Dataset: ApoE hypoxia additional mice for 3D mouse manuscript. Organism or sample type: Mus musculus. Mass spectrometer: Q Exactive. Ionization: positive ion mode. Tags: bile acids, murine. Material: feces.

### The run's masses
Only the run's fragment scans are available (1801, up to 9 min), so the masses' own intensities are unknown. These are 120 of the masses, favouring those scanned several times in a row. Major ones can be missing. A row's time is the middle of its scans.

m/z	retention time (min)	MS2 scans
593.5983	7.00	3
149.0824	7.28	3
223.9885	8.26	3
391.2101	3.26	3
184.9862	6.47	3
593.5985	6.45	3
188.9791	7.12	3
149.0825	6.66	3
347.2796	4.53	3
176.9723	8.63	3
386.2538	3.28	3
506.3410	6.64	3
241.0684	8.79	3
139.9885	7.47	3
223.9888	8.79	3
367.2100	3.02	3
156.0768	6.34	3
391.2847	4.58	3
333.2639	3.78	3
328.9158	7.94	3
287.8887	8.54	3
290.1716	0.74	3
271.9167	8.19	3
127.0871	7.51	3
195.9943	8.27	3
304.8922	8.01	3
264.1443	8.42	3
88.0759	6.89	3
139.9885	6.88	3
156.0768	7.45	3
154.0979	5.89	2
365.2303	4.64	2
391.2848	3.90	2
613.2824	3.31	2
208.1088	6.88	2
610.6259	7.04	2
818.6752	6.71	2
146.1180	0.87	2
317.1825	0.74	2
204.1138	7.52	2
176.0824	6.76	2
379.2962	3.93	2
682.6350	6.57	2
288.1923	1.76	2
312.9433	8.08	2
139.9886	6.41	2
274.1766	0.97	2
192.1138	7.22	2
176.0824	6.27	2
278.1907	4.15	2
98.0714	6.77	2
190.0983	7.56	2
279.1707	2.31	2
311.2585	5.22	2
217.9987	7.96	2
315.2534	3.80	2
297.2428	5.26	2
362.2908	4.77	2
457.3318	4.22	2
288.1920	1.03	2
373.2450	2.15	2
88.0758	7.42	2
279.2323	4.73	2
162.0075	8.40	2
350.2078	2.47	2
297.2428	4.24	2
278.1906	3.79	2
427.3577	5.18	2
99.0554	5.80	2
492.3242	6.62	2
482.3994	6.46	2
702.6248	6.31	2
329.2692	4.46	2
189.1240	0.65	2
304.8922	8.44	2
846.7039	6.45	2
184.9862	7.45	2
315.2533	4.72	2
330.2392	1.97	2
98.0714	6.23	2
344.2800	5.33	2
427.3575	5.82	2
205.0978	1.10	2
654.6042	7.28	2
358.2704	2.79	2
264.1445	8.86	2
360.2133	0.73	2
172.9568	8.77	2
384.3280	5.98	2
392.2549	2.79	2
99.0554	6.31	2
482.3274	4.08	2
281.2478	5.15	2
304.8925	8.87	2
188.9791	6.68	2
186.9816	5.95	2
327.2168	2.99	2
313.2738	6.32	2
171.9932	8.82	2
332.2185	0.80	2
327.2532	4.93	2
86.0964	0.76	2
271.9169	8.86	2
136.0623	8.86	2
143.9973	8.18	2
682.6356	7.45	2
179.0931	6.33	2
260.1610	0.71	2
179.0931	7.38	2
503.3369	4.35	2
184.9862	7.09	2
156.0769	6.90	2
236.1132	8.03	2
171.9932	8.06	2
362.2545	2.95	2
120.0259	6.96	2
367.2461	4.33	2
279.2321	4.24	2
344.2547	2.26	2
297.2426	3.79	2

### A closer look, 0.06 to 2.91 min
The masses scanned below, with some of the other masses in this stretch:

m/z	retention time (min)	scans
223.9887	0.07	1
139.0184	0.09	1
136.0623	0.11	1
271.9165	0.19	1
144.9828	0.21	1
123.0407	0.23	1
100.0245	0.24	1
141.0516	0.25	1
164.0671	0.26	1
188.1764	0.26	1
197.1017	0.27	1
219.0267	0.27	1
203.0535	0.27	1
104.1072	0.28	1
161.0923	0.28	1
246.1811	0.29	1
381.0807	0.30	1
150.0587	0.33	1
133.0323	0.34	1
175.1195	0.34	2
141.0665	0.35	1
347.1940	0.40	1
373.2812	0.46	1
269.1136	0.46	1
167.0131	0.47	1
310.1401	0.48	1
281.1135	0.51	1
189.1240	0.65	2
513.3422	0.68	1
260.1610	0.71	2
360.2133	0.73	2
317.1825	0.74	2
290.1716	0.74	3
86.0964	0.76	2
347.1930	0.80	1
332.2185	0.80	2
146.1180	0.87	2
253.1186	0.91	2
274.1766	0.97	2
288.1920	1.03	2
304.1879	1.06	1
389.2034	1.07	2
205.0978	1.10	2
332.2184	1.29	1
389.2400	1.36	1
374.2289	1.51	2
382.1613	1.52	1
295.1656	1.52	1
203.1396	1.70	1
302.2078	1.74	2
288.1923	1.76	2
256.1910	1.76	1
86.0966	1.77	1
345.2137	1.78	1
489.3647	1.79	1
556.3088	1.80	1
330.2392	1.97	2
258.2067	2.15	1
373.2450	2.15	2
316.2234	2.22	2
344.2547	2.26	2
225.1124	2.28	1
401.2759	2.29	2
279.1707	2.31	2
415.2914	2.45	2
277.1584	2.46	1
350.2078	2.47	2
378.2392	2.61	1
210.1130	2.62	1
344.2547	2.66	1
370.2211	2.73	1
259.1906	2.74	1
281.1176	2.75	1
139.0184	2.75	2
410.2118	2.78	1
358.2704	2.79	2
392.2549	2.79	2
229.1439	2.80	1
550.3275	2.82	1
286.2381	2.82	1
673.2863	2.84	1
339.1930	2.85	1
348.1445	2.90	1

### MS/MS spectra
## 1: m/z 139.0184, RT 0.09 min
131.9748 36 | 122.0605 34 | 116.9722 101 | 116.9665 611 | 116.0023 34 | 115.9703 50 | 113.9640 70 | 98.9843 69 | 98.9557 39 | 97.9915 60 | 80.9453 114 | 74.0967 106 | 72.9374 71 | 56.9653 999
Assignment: Probably not a sample metabolite as such: calcium adduct ion, CaC4H7N2O+.

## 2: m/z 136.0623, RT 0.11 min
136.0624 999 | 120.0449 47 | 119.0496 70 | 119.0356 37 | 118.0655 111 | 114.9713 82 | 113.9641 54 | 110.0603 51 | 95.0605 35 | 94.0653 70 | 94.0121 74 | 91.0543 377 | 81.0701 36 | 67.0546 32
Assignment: Tentative composition C5H6N5+.

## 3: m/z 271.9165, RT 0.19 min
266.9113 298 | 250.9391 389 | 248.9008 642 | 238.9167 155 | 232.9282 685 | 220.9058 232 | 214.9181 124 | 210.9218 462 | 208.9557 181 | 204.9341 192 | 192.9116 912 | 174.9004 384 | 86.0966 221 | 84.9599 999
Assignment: Reads as inorganic or metal-containing ion.

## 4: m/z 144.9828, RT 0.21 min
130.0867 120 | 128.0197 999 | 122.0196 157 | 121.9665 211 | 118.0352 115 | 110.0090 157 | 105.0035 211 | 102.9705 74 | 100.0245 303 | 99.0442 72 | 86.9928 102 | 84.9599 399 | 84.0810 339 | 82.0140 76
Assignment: No annotation.

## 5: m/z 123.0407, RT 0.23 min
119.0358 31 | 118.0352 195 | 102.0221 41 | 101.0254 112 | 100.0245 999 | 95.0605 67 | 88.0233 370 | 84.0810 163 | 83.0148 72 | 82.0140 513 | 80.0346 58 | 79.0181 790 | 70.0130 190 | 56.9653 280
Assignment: Probably not a sample metabolite as such: magnesium adduct ion, MgC4H7N2O+. A better scan would help confirm this.

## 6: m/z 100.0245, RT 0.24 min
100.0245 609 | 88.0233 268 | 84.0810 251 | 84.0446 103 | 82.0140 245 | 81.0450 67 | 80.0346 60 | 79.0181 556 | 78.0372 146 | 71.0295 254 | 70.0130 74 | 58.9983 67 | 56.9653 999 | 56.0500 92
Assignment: Mass differences fit H2O to 82.0140.

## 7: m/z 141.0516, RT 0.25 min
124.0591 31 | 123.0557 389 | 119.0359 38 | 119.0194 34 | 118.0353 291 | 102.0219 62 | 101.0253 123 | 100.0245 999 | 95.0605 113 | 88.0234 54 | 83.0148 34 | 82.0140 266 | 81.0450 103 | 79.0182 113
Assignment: Small ions: 95.0605 C5H7N2+, 81.0450 C4H5N2+.

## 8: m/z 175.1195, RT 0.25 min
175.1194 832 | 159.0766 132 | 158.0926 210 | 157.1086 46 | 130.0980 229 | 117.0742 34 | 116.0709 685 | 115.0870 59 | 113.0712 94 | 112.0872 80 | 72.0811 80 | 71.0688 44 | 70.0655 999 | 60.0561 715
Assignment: Putatively Arginine (C6H14N4O2, [M+H]+): N=C(N)NCCCC(N)C(=O)O. (Organic acids and derivatives / Carboxylic acids and derivatives).
Annotated peaks:
- m/z 175.1194 C6H15N4O2+ precursor
- m/z 158.0926 C6H12N3O2+ loss of NH3
- m/z 157.1086 C6H13N4O+ loss of H2O
- m/z 130.0980 C5H12N3O+ loss of CH3NO
- m/z 116.0709 C5H10NO2+ (piece *CCCC(N)C(=O)O)
- m/z 115.0870 C5H11N2O+ loss of CH4N2O
- m/z 113.0712 C5H9N2O+ loss of CH6N2O
- m/z 112.0872 C5H10N3+ loss of CH5NO2
- m/z 72.0811 C4H10N+
- m/z 70.0655 C4H8N+

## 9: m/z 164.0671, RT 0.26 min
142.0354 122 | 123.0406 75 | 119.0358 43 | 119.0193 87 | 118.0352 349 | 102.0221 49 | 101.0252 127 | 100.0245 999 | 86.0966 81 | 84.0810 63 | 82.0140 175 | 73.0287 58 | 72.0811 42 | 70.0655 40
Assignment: Probably not a sample metabolite as such: magnesium adduct ion, MgC6H10N3O+.

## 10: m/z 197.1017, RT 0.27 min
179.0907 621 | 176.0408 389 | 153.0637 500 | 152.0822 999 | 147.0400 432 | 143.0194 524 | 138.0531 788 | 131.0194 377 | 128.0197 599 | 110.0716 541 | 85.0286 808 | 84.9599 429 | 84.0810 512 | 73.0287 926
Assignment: Comes out with scan 8, and the two masses fit one molecule, C6H14N4O2, as [M+H]+ there and [M+Na]+ here. Going by this scan only: Mass differences fit H2O to 179.0907. Small ions: 152.0822 C7H10N3O+, 110.0716 C5H8N3+, 84.0810 C5H10N+. Often a marker: 110.0716 (histidine immonium), 84.0810 (lysine or pipecolate immonium); isomers are possible.

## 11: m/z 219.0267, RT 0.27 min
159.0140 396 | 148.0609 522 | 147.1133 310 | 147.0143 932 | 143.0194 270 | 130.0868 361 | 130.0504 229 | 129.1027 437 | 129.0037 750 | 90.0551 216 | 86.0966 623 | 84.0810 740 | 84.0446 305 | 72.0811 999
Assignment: Small ions: 130.0504 C5H8NO3+, 90.0551 C3H8NO2+, 84.0446 C4H6NO+. Often a marker: 84.0446 (glutamate or glutamine fragment); isomers are possible.

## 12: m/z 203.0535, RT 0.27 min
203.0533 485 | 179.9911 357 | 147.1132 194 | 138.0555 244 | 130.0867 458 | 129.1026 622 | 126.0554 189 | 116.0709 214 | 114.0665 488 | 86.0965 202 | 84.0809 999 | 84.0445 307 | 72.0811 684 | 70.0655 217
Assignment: Small ions: 138.0555 C7H8NO2+, 126.0554 C6H8NO2+, 84.0445 C4H6NO+. Often a marker: 84.0445 (glutamate or glutamine fragment); isomers are possible.

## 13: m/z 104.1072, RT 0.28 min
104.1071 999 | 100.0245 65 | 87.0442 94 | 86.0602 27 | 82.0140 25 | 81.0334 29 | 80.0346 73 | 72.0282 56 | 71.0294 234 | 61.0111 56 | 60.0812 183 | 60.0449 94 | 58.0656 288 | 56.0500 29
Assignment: Ion formula C5H14NO+; adduct and structure open. This ion alone may not settle the call.

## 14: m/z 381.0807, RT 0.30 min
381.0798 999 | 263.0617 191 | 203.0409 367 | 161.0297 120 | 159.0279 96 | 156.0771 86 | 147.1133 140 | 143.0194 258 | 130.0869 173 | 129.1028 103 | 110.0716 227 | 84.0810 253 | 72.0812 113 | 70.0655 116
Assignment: Tentative formulas, best first: C11H18N4O9P+, score 0.17. Small ions: 156.0771 C6H10N3O2+, 147.1133 C6H15N2O2+, 130.0869 C6H12NO2+, 129.1028 C6H13N2O+, 110.0716 C5H8N3+, 84.0810 C5H10N+, 72.0812 C4H10N+, 70.0655 C4H8N+. Often a marker: 110.0716 (histidine immonium), 84.0810 (lysine or pipecolate immonium), 70.0655 (proline immonium); isomers are possible.

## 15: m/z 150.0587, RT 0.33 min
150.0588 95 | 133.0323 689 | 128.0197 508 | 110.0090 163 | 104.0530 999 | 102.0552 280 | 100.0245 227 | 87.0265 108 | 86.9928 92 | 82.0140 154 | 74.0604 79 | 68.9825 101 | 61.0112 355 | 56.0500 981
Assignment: C5H11NO2S, [M+H]+: Methionine or an isomer (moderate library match). CSCCC(N)C(=O)O. Belongs to Organic acids and derivatives > Carboxylic acids and derivatives.
Annotated peaks:
- m/z 150.0588 C5H12NO2S+ precursor
- m/z 133.0323 C5H9O2S+ loss of NH3
- m/z 104.0530 C4H10NS+ loss of CH2O2
- m/z 102.0552 C4H8NO2+ loss of CH4S
- m/z 87.0265 C4H7S+ loss of CH5NO2
- m/z 74.0604 C3H8NO+ loss of C2H4OS
- m/z 61.0112 C2H5S+ loss of C3H7NO2
- m/z 56.0500 C3H6N+ loss of C2H6O2S

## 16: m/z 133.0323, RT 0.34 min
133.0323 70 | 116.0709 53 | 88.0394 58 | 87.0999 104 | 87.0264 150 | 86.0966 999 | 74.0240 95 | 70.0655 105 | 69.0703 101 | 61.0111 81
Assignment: Appears at about the same time as scan 15, and the two masses fit one molecule, C5H11NO2S, as [M+H]+ there and [M+H-NH3]+ here. Without that clue: Mass differences fit CH2O2 to 87.0264. Small ions: 69.0703 C5H9+.

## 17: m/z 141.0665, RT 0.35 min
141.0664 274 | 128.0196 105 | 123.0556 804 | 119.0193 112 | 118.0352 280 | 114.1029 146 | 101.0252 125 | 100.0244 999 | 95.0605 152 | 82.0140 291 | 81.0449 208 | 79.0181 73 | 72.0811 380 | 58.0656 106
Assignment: Ion formula C6H9N2O2+; adduct and structure open. Some main peaks are unassigned, so the spectrum may be mixed.

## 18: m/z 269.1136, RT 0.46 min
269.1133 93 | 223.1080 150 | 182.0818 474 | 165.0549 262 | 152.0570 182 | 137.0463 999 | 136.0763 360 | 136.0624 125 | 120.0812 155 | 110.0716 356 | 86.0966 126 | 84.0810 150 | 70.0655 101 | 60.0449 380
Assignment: [M+H]+ of C12H16N2O5; a weak lead is Ser-Tyr, NC(CO)C(=O)NC(Cc1ccc(O)cc1)C(=O)O or something close to it. Likely class: Carboxylic acids and derivatives.
Annotated peaks:
- m/z 269.1133 C12H17N2O5+ precursor
- m/z 223.1080 C11H15N2O3+ loss of CH2O2
- m/z 182.0818 C9H12NO3+ loss of C3H5NO2
- m/z 165.0549 C9H9O3+
- m/z 136.0763 C8H10NO+
- m/z 120.0812 C8H10N+
- m/z 86.0966 C5H12N+
- m/z 84.0810 C5H10N+
- m/z 70.0655 C4H8N+
- m/z 60.0449 C2H6NO+

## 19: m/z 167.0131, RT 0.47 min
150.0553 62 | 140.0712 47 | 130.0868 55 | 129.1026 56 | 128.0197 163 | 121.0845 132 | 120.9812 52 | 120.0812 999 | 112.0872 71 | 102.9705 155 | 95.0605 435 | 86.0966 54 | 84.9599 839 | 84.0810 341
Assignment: Probably not a sample metabolite as such: calcium adduct ion, CaC5H7N2O2+. A better scan would help confirm this.

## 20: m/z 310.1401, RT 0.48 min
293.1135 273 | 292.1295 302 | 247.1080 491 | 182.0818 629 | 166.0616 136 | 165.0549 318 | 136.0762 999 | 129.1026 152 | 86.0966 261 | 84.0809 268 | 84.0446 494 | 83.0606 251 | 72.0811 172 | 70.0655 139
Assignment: [M+H]+ of C14H19N3O5; probably Gln-Tyr, NC(=O)CCC(N)C(=O)NC(Cc1ccc(O)cc1)C(=O)O or a near isomer. Likely class: Carboxylic acids and derivatives.
Annotated peaks:
- m/z 293.1135 C14H17N2O5+ loss of NH3
- m/z 292.1295 C14H18N3O4+ loss of H2O
- m/z 247.1080 C13H15N2O3+ loss of CH5NO2
- m/z 182.0818 C9H12NO3+
- m/z 166.0616 C7H8N3O2+
- m/z 165.0549 C9H9O3+
- m/z 136.0762 C8H10NO+
- m/z 129.1026 C6H13N2O+
- m/z 86.0966 C5H12N+
- m/z 84.0809 C5H10N+
- m/z 84.0446 C4H6NO+
- m/z 83.0606 C4H7N2+
- m/z 72.0811 C4H10N+
- m/z 70.0655 C4H8N+

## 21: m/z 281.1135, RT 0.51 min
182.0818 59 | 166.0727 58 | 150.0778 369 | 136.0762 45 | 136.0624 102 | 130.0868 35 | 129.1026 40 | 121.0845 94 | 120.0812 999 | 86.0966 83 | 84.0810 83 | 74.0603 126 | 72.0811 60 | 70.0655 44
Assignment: [M+H]+ of C13H16N2O5; probably H-phe-asp-oh, NC(Cc1ccccc1)C(=O)NC(CC(=O)O)C(=O)O or a near isomer. Likely class: Carboxylic acids and derivatives.
Annotated peaks:
- m/z 182.0818 C9H12NO3+ loss of C4H5NO2
- m/z 136.0762 C8H10NO+
- m/z 129.1026 C6H13N2O+
- m/z 120.0812 C8H10N+
- m/z 86.0966 C5H12N+
- m/z 84.0810 C5H10N+
- m/z 74.0603 C3H8NO+
- m/z 72.0811 C4H10N+
- m/z 70.0655 C4H8N+

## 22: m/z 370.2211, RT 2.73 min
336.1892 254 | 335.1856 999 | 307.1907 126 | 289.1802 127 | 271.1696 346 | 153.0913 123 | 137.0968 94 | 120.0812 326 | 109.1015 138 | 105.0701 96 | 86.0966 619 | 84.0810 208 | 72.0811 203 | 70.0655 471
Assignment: Mass differences fit H2O + NH3 to 335.1856. Small ions: 137.0968 C9H13O+, 120.0812 C8H10N+, 109.1015 C8H13+, 105.0701 C8H9+, 86.0966 C5H12N+, 84.0810 C5H10N+, 72.0811 C4H10N+, 70.0655 C4H8N+. Often a marker: 120.0812 (phenylalanine immonium), 86.0966 (leucine or isoleucine immonium), 84.0810 (lysine or pipecolate immonium); isomers are possible.

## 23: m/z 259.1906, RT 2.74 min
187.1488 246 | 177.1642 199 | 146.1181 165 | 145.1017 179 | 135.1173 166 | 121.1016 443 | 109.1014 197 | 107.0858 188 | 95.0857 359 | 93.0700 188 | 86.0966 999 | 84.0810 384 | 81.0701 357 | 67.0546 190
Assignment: Small ions: 109.1014 C8H13+, 95.0857 C7H11+, 86.0966 C5H12N+, 84.0810 C5H10N+, 81.0701 C6H9+, 67.0546 C5H7+. Often a marker: 86.0966 (leucine or isoleucine immonium), 84.0810 (lysine or pipecolate immonium); isomers are possible.

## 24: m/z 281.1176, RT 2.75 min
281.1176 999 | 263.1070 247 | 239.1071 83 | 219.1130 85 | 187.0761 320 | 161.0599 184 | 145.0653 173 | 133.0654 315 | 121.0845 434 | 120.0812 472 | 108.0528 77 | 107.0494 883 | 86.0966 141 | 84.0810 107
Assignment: Mass differences fit H2O to 263.1070. Small ions: 120.0812 C8H10N+, 107.0494 C7H7O+, 86.0966 C5H12N+, 84.0810 C5H10N+. Often a marker: 120.0812 (phenylalanine immonium), 86.0966 (leucine or isoleucine immonium); isomers are possible.

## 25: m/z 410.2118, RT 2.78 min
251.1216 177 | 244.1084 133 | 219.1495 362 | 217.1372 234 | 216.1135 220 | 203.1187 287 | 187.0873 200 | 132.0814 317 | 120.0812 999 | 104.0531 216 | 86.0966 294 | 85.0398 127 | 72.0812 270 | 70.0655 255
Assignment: [M+H]+ of C20H31N3O4S; a weak lead is Met-Leu-Phe acetate salt, CSCCC(N)C(=O)NC(CC(C)C)C(=O)NC(Cc1ccccc1)C(=O)O or something close to it. A better scan would help confirm this.
Annotated peaks:
- m/z 251.1216 C13H19N2OS+
- m/z 244.1084 C13H14N3O2+
- m/z 219.1495 C13H19N2O+
- m/z 217.1372 C10H21N2OS+
- m/z 216.1135 C12H14N3O+
- m/z 203.1187 C12H15N2O+
- m/z 187.0873 C11H11N2O+
- m/z 132.0814 C9H10N+
- m/z 120.0812 C8H10N+
- m/z 104.0531 C4H10NS+
- m/z 86.0966 C5H12N+
- m/z 85.0398 C3H5N2O+
- m/z 72.0812 C4H10N+
- m/z 70.0655 C4H8N+

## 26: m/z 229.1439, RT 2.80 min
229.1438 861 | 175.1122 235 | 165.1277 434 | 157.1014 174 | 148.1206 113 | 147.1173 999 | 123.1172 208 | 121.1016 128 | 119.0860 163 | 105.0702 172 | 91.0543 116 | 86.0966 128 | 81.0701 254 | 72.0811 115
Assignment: Mass differences fit 3 H2O to 175.1122, CH2O2 + H2O to 165.1277. Small ions: 165.1277 C11H17O+, 123.1172 C9H15+, 121.1016 C9H13+, 86.0966 C5H12N+, 81.0701 C6H9+, 72.0811 C4H10N+.

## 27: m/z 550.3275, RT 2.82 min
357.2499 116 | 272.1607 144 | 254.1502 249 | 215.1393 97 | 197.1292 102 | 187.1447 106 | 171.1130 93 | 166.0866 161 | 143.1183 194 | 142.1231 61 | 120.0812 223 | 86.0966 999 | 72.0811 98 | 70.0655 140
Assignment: Tentative formulas, best first: C32H44N3O5+, score 0.21. Small ions: 171.1130 C8H15N2O2+, 143.1183 C7H15N2O+, 142.1231 C8H16NO+, 120.0812 C8H10N+, 86.0966 C5H12N+, 72.0811 C4H10N+, 70.0655 C4H8N+. Often a marker: 120.0812 (phenylalanine immonium), 86.0966 (leucine or isoleucine immonium); isomers are possible.

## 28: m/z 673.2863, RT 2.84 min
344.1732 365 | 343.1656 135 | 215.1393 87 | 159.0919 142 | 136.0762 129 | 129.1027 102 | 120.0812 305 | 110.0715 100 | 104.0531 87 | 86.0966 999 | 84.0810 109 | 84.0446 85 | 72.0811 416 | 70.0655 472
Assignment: C34H42N4NaO9+; most likely C34H42N4O9 as [M+Na]+. No structure assigned. This ion alone may not settle the call.
Annotated peaks:
- m/z 344.1732 C20H23N3NaO+
- m/z 343.1656 C19H23N2O4+
- m/z 215.1393 C10H19N2O3+
- m/z 159.0919 C10H11N2+
- m/z 136.0762 C8H10NO+
- m/z 129.1027 C6H13N2O+
- m/z 120.0812 C8H10N+
- m/z 110.0715 C5H8N3+
- m/z 86.0966 C5H12N+
- m/z 84.0810 C5H10N+
- m/z 84.0446 C4H6NO+
- m/z 72.0811 C4H10N+
- m/z 70.0655 C4H8N+

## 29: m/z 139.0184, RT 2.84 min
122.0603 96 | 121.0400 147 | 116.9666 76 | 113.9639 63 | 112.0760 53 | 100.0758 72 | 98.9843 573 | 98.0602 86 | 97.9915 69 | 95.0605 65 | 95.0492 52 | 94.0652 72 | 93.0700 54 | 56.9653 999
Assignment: Unassigned.

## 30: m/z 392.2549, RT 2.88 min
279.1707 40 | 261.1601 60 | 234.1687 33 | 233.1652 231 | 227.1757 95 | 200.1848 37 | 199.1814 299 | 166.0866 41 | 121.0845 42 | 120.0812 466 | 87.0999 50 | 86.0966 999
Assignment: C21H34N3O4+; most likely C21H33N3O4 as [M+H]+. No structure assigned. Likely class: Polypeptides.
Structure candidates for C21H33N3O4 [M+H]+, most likely first:
- Leu-Leu-Phe, CC(C)CC(N)C(=O)NC(CC(C)C)C(=O)NC(Cc1ccccc1)C(=O)O, p=14%
- Ile-Leu-Phe, CCC(C)C(N)C(=O)NC(CC(C)C)C(=O)NC(Cc1ccccc1)C(=O)O, p=5%
- Ile-Ile-Phe, CCC(C)C(N)C(=O)NC(C(=O)NC(Cc1ccccc1)C(=O)O)C(C)CC, p=4%
- Leu-Ile-Phe, CCC(C)C(NC(=O)C(N)CC(C)C)C(=O)NC(Cc1ccccc1)C(=O)O, p=3%
- none of these, p=74%
Annotated peaks:
- m/z 279.1707 C15H23N2O3+
- m/z 261.1601 C15H21N2O2+
- m/z 233.1652 C14H21N2O+
- m/z 227.1757 C12H23N2O2+
- m/z 199.1814 C11H23N2O+
- m/z 166.0866 C9H12NO2+
- m/z 120.0812 C8H10N+
- m/z 86.0966 C5H12N+

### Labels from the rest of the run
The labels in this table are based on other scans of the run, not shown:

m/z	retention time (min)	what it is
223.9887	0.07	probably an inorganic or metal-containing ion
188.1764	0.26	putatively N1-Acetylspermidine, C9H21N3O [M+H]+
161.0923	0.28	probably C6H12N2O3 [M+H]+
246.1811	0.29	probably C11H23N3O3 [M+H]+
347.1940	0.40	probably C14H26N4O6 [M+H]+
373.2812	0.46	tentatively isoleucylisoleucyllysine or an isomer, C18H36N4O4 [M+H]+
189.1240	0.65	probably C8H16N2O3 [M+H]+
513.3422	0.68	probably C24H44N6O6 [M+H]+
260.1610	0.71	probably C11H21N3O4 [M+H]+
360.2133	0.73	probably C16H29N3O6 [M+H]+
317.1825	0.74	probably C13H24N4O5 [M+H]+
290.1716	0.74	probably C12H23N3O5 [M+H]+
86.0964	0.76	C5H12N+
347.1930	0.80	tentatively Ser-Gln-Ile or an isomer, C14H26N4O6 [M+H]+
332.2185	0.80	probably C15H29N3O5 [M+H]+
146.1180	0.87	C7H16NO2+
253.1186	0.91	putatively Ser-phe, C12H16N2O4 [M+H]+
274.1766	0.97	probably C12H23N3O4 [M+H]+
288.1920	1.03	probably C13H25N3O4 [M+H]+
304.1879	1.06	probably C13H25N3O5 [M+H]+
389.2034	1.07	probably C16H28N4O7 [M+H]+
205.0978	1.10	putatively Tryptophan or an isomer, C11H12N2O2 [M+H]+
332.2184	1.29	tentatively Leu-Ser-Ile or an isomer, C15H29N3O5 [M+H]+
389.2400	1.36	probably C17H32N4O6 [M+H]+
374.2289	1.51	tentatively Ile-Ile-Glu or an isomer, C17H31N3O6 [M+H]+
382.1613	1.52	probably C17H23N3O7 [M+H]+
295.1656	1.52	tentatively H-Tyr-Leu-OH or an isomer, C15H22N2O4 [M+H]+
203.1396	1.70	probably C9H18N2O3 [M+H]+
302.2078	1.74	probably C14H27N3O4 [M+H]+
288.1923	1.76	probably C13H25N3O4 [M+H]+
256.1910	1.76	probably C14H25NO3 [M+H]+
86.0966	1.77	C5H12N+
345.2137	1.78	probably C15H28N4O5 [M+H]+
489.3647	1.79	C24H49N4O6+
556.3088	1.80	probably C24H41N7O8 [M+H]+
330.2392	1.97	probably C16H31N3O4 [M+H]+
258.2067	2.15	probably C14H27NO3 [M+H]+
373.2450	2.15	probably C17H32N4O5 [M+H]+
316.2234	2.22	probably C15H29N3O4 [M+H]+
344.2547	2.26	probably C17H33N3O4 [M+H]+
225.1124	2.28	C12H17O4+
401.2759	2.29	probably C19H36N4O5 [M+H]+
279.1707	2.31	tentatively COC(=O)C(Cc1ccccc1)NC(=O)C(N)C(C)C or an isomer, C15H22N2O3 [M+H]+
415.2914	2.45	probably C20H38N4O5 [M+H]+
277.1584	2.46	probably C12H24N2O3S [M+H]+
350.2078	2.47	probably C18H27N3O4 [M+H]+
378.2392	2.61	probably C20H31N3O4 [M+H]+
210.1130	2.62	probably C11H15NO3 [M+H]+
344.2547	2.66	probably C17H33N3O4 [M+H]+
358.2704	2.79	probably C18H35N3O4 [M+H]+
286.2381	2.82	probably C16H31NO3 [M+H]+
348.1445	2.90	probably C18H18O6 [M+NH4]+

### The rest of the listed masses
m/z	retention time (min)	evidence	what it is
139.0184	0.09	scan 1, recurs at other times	probably a calcium adduct ion (perhaps background, or a peak's tail)
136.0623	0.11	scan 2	tentatively C5H6N5+
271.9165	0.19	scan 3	probably an inorganic or metal-containing ion
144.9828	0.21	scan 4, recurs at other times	unknown (perhaps background, or a peak's tail)
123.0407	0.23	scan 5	probably a magnesium adduct ion
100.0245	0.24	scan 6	unknown
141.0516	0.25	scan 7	unknown
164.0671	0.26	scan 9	probably a magnesium adduct ion
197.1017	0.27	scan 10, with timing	probably [M+Na]+ of the molecule that gives 175.1195 (putatively Arginine)
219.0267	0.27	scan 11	unknown
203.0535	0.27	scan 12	unknown
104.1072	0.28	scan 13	probably C5H14NO+
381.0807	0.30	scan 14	unknown
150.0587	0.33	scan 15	tentatively Methionine or an isomer, C5H11NO2S [M+H]+
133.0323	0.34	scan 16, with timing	probably [M+H-NH3]+ of the molecule that gives 150.0587 (tentatively Methionine or an isomer)
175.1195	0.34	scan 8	putatively Arginine, C6H14N4O2 [M+H]+
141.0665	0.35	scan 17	probably C6H9N2O2+ (the spectrum may be mixed)
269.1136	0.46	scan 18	tentatively Ser-Tyr or an isomer, C12H16N2O5 [M+H]+
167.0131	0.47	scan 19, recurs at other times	probably a calcium adduct ion (perhaps background, or a peak's tail)
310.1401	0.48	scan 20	likely Gln-Tyr or an isomer, C14H19N3O5 [M+H]+
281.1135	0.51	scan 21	likely H-phe-asp-oh or an isomer, C13H16N2O5 [M+H]+
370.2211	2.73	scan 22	unknown
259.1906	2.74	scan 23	unknown
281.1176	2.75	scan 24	unknown
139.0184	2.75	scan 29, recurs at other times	unknown (perhaps background, or a peak's tail)
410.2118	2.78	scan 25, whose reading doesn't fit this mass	unknown
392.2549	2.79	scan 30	probably C21H33N3O4 [M+H]+
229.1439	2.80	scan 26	unknown
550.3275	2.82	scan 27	unknown
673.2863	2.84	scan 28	probably C34H42N4O9 [M+Na]+
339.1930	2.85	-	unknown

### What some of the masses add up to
- At 0.33 min, 2 masses probably come from one molecule, tentatively Methionine or an isomer (C5H11NO2S): 150.0587 [M+H]+ and 133.0323 [M+H-NH3]+.
- At 0.34 min, 2 masses probably come from one molecule, putatively Arginine (C6H14N4O2): 175.1195 [M+H]+ and 197.1017 [M+Na]+.